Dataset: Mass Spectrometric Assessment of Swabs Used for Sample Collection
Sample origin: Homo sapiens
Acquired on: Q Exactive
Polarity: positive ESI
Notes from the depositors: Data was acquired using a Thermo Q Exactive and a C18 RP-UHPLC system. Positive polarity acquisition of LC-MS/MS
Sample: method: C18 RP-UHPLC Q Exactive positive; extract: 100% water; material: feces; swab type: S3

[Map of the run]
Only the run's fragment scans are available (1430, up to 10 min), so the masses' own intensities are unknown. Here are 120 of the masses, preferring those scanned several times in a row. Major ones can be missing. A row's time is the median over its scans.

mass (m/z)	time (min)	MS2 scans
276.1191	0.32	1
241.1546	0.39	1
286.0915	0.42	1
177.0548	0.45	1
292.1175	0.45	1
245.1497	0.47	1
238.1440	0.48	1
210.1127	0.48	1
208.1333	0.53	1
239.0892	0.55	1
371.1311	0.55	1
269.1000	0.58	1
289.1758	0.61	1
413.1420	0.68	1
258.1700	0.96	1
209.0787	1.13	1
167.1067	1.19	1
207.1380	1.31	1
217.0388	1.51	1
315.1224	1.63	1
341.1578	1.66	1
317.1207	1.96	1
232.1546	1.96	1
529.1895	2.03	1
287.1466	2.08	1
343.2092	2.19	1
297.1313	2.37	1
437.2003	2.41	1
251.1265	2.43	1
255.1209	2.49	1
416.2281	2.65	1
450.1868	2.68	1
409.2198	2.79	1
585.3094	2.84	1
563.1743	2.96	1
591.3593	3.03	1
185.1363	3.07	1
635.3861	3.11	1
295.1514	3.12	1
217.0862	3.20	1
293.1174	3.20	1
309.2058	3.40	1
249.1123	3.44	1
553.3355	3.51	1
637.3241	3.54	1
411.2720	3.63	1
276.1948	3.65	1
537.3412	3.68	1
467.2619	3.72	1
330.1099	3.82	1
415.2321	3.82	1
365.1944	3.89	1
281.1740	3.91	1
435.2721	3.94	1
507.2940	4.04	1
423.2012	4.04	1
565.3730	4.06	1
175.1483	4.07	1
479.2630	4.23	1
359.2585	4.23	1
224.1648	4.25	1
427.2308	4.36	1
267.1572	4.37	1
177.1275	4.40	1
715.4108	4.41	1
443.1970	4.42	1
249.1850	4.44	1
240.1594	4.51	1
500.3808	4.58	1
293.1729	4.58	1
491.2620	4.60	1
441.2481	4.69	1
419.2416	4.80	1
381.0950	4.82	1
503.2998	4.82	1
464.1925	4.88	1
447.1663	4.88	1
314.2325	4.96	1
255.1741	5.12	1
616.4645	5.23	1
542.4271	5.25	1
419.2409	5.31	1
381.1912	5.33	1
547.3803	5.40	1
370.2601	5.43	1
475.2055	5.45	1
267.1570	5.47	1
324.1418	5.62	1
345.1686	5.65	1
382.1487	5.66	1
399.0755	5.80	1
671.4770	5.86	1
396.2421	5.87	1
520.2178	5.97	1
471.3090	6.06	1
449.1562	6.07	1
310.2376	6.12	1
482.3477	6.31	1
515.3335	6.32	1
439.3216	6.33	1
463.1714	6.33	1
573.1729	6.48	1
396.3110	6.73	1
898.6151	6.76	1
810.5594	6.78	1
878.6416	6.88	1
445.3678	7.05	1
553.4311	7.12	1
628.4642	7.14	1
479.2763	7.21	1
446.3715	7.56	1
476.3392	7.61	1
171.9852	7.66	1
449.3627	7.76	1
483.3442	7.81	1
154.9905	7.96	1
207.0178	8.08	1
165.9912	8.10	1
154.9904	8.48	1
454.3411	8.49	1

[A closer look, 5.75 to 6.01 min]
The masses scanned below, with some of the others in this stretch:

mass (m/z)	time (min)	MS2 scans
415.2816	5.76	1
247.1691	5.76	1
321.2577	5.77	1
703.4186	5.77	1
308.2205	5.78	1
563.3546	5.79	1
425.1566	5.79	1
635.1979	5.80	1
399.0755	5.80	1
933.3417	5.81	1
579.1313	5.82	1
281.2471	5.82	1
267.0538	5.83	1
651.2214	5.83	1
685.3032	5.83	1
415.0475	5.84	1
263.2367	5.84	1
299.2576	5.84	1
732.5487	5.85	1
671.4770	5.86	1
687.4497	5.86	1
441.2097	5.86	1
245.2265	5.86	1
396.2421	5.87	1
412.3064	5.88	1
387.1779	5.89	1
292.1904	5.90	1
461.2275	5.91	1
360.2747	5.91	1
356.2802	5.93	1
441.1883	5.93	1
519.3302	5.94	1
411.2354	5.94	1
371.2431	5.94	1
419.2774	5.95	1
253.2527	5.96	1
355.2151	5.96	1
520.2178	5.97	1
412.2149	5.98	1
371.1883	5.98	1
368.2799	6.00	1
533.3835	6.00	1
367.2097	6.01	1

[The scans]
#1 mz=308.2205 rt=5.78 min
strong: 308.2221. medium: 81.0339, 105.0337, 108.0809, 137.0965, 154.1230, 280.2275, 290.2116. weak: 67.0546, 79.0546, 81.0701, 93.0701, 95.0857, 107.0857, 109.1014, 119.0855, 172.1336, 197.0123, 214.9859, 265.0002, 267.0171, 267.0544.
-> Peaks explained: 290.2116 C18H28NO2+, 280.2275 C17H30NO2+, 137.0965 C9H13O+, 108.0809 C7H10N+, 105.0337 C7H5O+, 81.0339 C5H5O+. Composition C18H30NO3+; not identified further.

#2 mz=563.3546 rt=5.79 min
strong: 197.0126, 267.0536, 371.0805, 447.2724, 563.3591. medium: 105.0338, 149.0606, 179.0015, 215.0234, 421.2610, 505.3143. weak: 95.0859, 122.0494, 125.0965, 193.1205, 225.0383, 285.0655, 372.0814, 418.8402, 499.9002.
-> Best ion formula, uncertain: C30H52NaO8+. Some main peaks are unassigned, so the spectrum may be mixed.

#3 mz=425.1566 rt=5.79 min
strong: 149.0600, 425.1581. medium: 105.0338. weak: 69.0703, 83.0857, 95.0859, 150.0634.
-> [M+Na]+ of C22H26O7; best candidate, uncertain: 2-[2-[2-(2-benzoyloxyethoxy)ethoxy]ethoxy]ethyl benzoate, O=C(OCCOCCOCCOCCOC(=O)c1ccccc1)c1ccccc1. Likely class: Benzene and substituted derivatives.
Chance of each structure for C22H26O7 [M+Na]+:
- 2-[2-[2-(2-benzoyloxyethoxy)ethoxy]ethoxy]ethyl benzoate, O=C(OCCOCCOCCOCCOC(=O)c1ccccc1)c1ccccc1 (0.55)
- none of these (0.45)

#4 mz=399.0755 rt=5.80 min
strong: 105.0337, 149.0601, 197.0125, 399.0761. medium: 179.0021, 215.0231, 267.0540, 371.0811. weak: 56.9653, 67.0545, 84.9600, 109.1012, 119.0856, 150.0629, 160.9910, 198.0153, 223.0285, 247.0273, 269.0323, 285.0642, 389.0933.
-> Neutral losses: CO to 371.0811. Fragments with one fitting formula: 119.0856 C9H11+. Tentative formulas, best first: C18H15N4O5S+ 0.46.

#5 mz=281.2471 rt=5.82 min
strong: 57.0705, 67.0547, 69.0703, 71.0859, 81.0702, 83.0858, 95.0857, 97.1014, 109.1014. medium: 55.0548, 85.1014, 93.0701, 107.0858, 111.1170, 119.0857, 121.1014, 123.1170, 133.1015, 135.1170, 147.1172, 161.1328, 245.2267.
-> Composition C18H33O2+; not identified further.

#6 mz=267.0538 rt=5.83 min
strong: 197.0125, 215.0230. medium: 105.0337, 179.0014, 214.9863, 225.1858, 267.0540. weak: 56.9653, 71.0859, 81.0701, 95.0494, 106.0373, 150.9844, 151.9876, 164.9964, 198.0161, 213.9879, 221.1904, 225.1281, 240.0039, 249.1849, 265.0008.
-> Fragments with one fitting formula: 81.0701 C6H9+. Tentative formulas, best first: C9H15O7S+ 0.09.

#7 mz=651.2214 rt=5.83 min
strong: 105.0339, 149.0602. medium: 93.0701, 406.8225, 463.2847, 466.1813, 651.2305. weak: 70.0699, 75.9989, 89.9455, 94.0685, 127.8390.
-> Best ion formula, uncertain: C36H36NaO10+. A better scan would help confirm this.

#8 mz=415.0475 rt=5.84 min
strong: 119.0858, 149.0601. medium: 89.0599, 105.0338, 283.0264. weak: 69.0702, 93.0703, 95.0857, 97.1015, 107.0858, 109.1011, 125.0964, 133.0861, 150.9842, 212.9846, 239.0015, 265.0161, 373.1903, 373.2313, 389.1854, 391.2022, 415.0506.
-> Fragments with one fitting formula: 119.0858 C9H11+, 107.0858 C8H11+, 97.1015 C7H13+, 89.0599 C4H9O2+.

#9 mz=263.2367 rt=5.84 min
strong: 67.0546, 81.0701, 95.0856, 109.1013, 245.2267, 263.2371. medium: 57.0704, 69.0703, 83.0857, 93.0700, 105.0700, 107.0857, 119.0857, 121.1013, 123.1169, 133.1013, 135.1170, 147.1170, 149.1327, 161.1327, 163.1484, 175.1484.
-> Neutral losses: H2O to 245.2267. Assigned ions: 245.2267 C18H29+, 133.1013 C10H13+, 109.1013 C8H13+, 95.0856 C7H11+, 81.0701 C6H9+, 67.0546 C5H7+. Composition C18H31O+; not identified further. Likely class: Fatty Acyls.

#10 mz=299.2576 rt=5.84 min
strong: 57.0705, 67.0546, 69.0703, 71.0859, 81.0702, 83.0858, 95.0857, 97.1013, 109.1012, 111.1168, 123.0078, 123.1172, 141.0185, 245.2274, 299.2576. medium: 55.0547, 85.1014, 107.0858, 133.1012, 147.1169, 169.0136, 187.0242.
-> Composition C18H35O3+; not identified further.

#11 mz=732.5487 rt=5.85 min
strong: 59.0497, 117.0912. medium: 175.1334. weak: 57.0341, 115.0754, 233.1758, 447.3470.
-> PPG (12), CC(O)COC(C)COC(C)COC(C)COC(C)COC(C)COC(C)COC(C)COC(C)COC(C)COC(C)COC(C)CO; C36H74O13, [M+NH4]+. No standard was run. Likely class: Organooxygen compounds.
Chance of each structure for C36H74O13 [M+NH4]+:
- PPG (12), CC(O)COC(C)COC(C)COC(C)COC(C)COC(C)COC(C)COC(C)COC(C)COC(C)COC(C)COC(C)CO (0.95)
- none of these (0.05)

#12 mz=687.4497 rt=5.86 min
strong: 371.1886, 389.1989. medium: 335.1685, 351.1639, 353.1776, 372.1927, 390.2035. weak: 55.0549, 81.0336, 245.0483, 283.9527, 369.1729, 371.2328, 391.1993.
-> Tentative formulas, best first: C39H64N2O6P+ 0.14.

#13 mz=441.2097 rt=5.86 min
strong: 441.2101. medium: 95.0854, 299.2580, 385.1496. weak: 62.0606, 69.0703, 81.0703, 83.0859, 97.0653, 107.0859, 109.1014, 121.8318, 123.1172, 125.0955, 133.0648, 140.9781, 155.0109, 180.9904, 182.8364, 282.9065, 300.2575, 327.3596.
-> Fragments with one fitting formula: 109.1014 C8H13+, 107.0859 C8H11+, 95.0854 C7H11+, 81.0703 C6H9+, 69.0703 C5H9+.

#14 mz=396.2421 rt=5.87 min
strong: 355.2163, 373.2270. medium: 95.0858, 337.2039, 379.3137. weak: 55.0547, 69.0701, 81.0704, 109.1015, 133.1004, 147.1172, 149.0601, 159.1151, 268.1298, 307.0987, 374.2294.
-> Fragments with one fitting formula: 147.1172 C11H15+, 109.1015 C8H13+, 95.0858 C7H11+, 81.0704 C6H9+.

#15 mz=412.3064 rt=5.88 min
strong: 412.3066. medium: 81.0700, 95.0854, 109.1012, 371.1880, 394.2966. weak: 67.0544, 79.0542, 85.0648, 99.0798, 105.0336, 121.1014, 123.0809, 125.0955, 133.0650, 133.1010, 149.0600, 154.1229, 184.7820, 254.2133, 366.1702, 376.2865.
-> Neutral losses: H2O to 394.2966, 2 H2O to 376.2865. Best ion formula, uncertain: C23H42NO5+. A better scan would help confirm this.

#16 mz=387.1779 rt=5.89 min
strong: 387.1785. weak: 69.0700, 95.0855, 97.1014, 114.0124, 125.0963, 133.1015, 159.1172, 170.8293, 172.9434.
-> Fragment formulas: 125.0963 C8H13O+, 69.0700 C5H9+. Best ion formula, uncertain: C20H28NaO6+.

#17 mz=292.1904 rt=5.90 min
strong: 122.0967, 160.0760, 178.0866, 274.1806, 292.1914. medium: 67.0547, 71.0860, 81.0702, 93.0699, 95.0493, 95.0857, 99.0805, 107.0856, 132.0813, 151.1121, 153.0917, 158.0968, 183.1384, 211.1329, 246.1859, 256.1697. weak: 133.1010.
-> C17H26NO3+; most likely C17H25NO3 as [M+H]+. No structure assigned.

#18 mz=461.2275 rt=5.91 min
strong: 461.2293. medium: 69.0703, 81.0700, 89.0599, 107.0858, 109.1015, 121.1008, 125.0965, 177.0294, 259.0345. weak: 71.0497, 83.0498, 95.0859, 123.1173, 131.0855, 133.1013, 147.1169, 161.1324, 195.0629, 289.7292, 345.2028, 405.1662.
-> Neutral losses: C4H8 to 405.1662. Best ion formula, uncertain: C20H39NaO8P+. This ion alone may not settle the call.

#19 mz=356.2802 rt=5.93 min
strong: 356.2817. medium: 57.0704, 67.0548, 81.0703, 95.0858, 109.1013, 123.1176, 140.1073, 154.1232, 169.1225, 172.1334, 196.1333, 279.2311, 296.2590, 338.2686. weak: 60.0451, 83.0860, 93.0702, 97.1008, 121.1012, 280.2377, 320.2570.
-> Neutral losses: C2H4O2 to 296.2590. C20H38NO4+; most likely C20H37NO4 as [M+H]+. No structure assigned. A better scan would help confirm this.

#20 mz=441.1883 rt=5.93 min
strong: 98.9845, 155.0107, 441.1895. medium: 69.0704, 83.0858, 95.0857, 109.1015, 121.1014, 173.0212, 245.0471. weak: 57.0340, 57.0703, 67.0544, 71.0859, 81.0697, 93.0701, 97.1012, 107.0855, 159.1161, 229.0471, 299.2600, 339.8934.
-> Best ion formula, uncertain: C23H30NaO7+.

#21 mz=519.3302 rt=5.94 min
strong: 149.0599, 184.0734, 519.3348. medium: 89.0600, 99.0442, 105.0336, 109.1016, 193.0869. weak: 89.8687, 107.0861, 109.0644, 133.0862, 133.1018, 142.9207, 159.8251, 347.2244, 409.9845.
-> Fragments with one fitting formula: 133.1018 C10H13+, 109.1016 C8H13+, 107.0861 C8H11+, 99.0442 C5H7O2+, 89.0600 C4H9O2+. Tentative formulas, best first: C30H47O7+ 0.16.

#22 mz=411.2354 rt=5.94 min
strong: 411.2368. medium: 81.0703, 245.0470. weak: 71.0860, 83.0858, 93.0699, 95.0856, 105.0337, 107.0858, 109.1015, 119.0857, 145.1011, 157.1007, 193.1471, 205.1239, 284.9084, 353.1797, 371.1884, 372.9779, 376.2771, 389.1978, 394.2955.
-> Best ion formula, uncertain: C20H36NaO7+.

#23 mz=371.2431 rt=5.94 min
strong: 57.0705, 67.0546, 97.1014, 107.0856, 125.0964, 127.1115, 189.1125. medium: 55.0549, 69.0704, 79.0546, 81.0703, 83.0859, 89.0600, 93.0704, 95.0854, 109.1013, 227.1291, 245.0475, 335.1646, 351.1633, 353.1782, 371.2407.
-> Best ion formula, uncertain: C20H35O6+.

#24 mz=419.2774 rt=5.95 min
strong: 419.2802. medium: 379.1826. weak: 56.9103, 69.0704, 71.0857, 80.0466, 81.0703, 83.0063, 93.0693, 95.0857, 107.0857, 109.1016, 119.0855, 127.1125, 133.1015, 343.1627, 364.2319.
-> Fragments with one fitting formula: 133.1015 C10H13+, 119.0855 C9H11+, 95.0857 C7H11+, 81.0703 C6H9+, 69.0704 C5H9+.

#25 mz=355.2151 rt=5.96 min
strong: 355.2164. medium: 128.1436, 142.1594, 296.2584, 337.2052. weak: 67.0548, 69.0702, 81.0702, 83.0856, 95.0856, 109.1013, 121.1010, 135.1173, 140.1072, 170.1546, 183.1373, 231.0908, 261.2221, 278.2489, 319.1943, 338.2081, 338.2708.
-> Neutral losses: H2O to 337.2052, 2 H2O to 319.1943. Fragments with one fitting formula: 142.1594 C9H20N+, 140.1072 C8H14NO+, 128.1436 C8H18N+, 95.0856 C7H11+, 81.0702 C6H9+.

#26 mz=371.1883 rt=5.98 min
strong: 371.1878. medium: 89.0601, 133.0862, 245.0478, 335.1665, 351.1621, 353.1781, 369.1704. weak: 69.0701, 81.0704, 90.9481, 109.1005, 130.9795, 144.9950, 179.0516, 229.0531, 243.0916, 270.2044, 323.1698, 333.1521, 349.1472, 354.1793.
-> Neutral losses: H2O to 353.1781. Fragments with one fitting formula: 133.0862 C6H13O3+, 89.0601 C4H9O2+, 81.0704 C6H9+, 69.0701 C5H9+. Possible markers: 133.0862 (polyethylene glycol unit), 89.0601 (polyethylene glycol unit).

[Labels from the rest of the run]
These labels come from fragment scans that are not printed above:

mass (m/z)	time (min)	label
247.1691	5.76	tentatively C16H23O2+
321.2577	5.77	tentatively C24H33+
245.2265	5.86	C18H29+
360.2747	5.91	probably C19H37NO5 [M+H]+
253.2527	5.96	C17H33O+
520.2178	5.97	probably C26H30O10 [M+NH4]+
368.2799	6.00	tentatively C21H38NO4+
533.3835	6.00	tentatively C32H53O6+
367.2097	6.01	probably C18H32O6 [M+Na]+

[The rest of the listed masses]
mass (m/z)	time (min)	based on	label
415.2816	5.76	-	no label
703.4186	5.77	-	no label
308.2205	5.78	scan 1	C18H30NO3+
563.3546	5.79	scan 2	tentatively C30H52NaO8+ (the spectrum may be mixed)
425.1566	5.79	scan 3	tentatively 2-[2-[2-(2-benzoyloxyethoxy)ethoxy]ethoxy]ethyl benzoate, C22H26O7 [M+Na]+, usually a lab contaminant
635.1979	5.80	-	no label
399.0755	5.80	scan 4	no label
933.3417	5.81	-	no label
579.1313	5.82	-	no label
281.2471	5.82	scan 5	C18H33O2+
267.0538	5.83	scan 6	no label
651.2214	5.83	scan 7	tentatively C36H36NaO10+
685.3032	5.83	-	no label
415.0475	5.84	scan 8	no label
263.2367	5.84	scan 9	C18H31O+
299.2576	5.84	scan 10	C18H35O3+
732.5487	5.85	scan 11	PPG (12), C36H74O13 [M+NH4]+, usually a lab contaminant
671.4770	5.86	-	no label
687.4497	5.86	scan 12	no label
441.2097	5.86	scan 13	no label
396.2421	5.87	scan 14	no label
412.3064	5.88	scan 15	tentatively C23H42NO5+
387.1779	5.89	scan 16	tentatively C20H28NaO6+
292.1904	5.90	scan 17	probably C17H25NO3 [M+H]+
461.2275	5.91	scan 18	tentatively C20H39NaO8P+
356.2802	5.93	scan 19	probably C20H37NO4 [M+H]+
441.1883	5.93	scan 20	tentatively C23H30NaO7+
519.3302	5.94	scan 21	no label
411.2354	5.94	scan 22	tentatively C20H36NaO7+
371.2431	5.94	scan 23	tentatively C20H35O6+
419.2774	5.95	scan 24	no label
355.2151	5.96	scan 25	no label
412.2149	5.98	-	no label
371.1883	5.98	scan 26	no label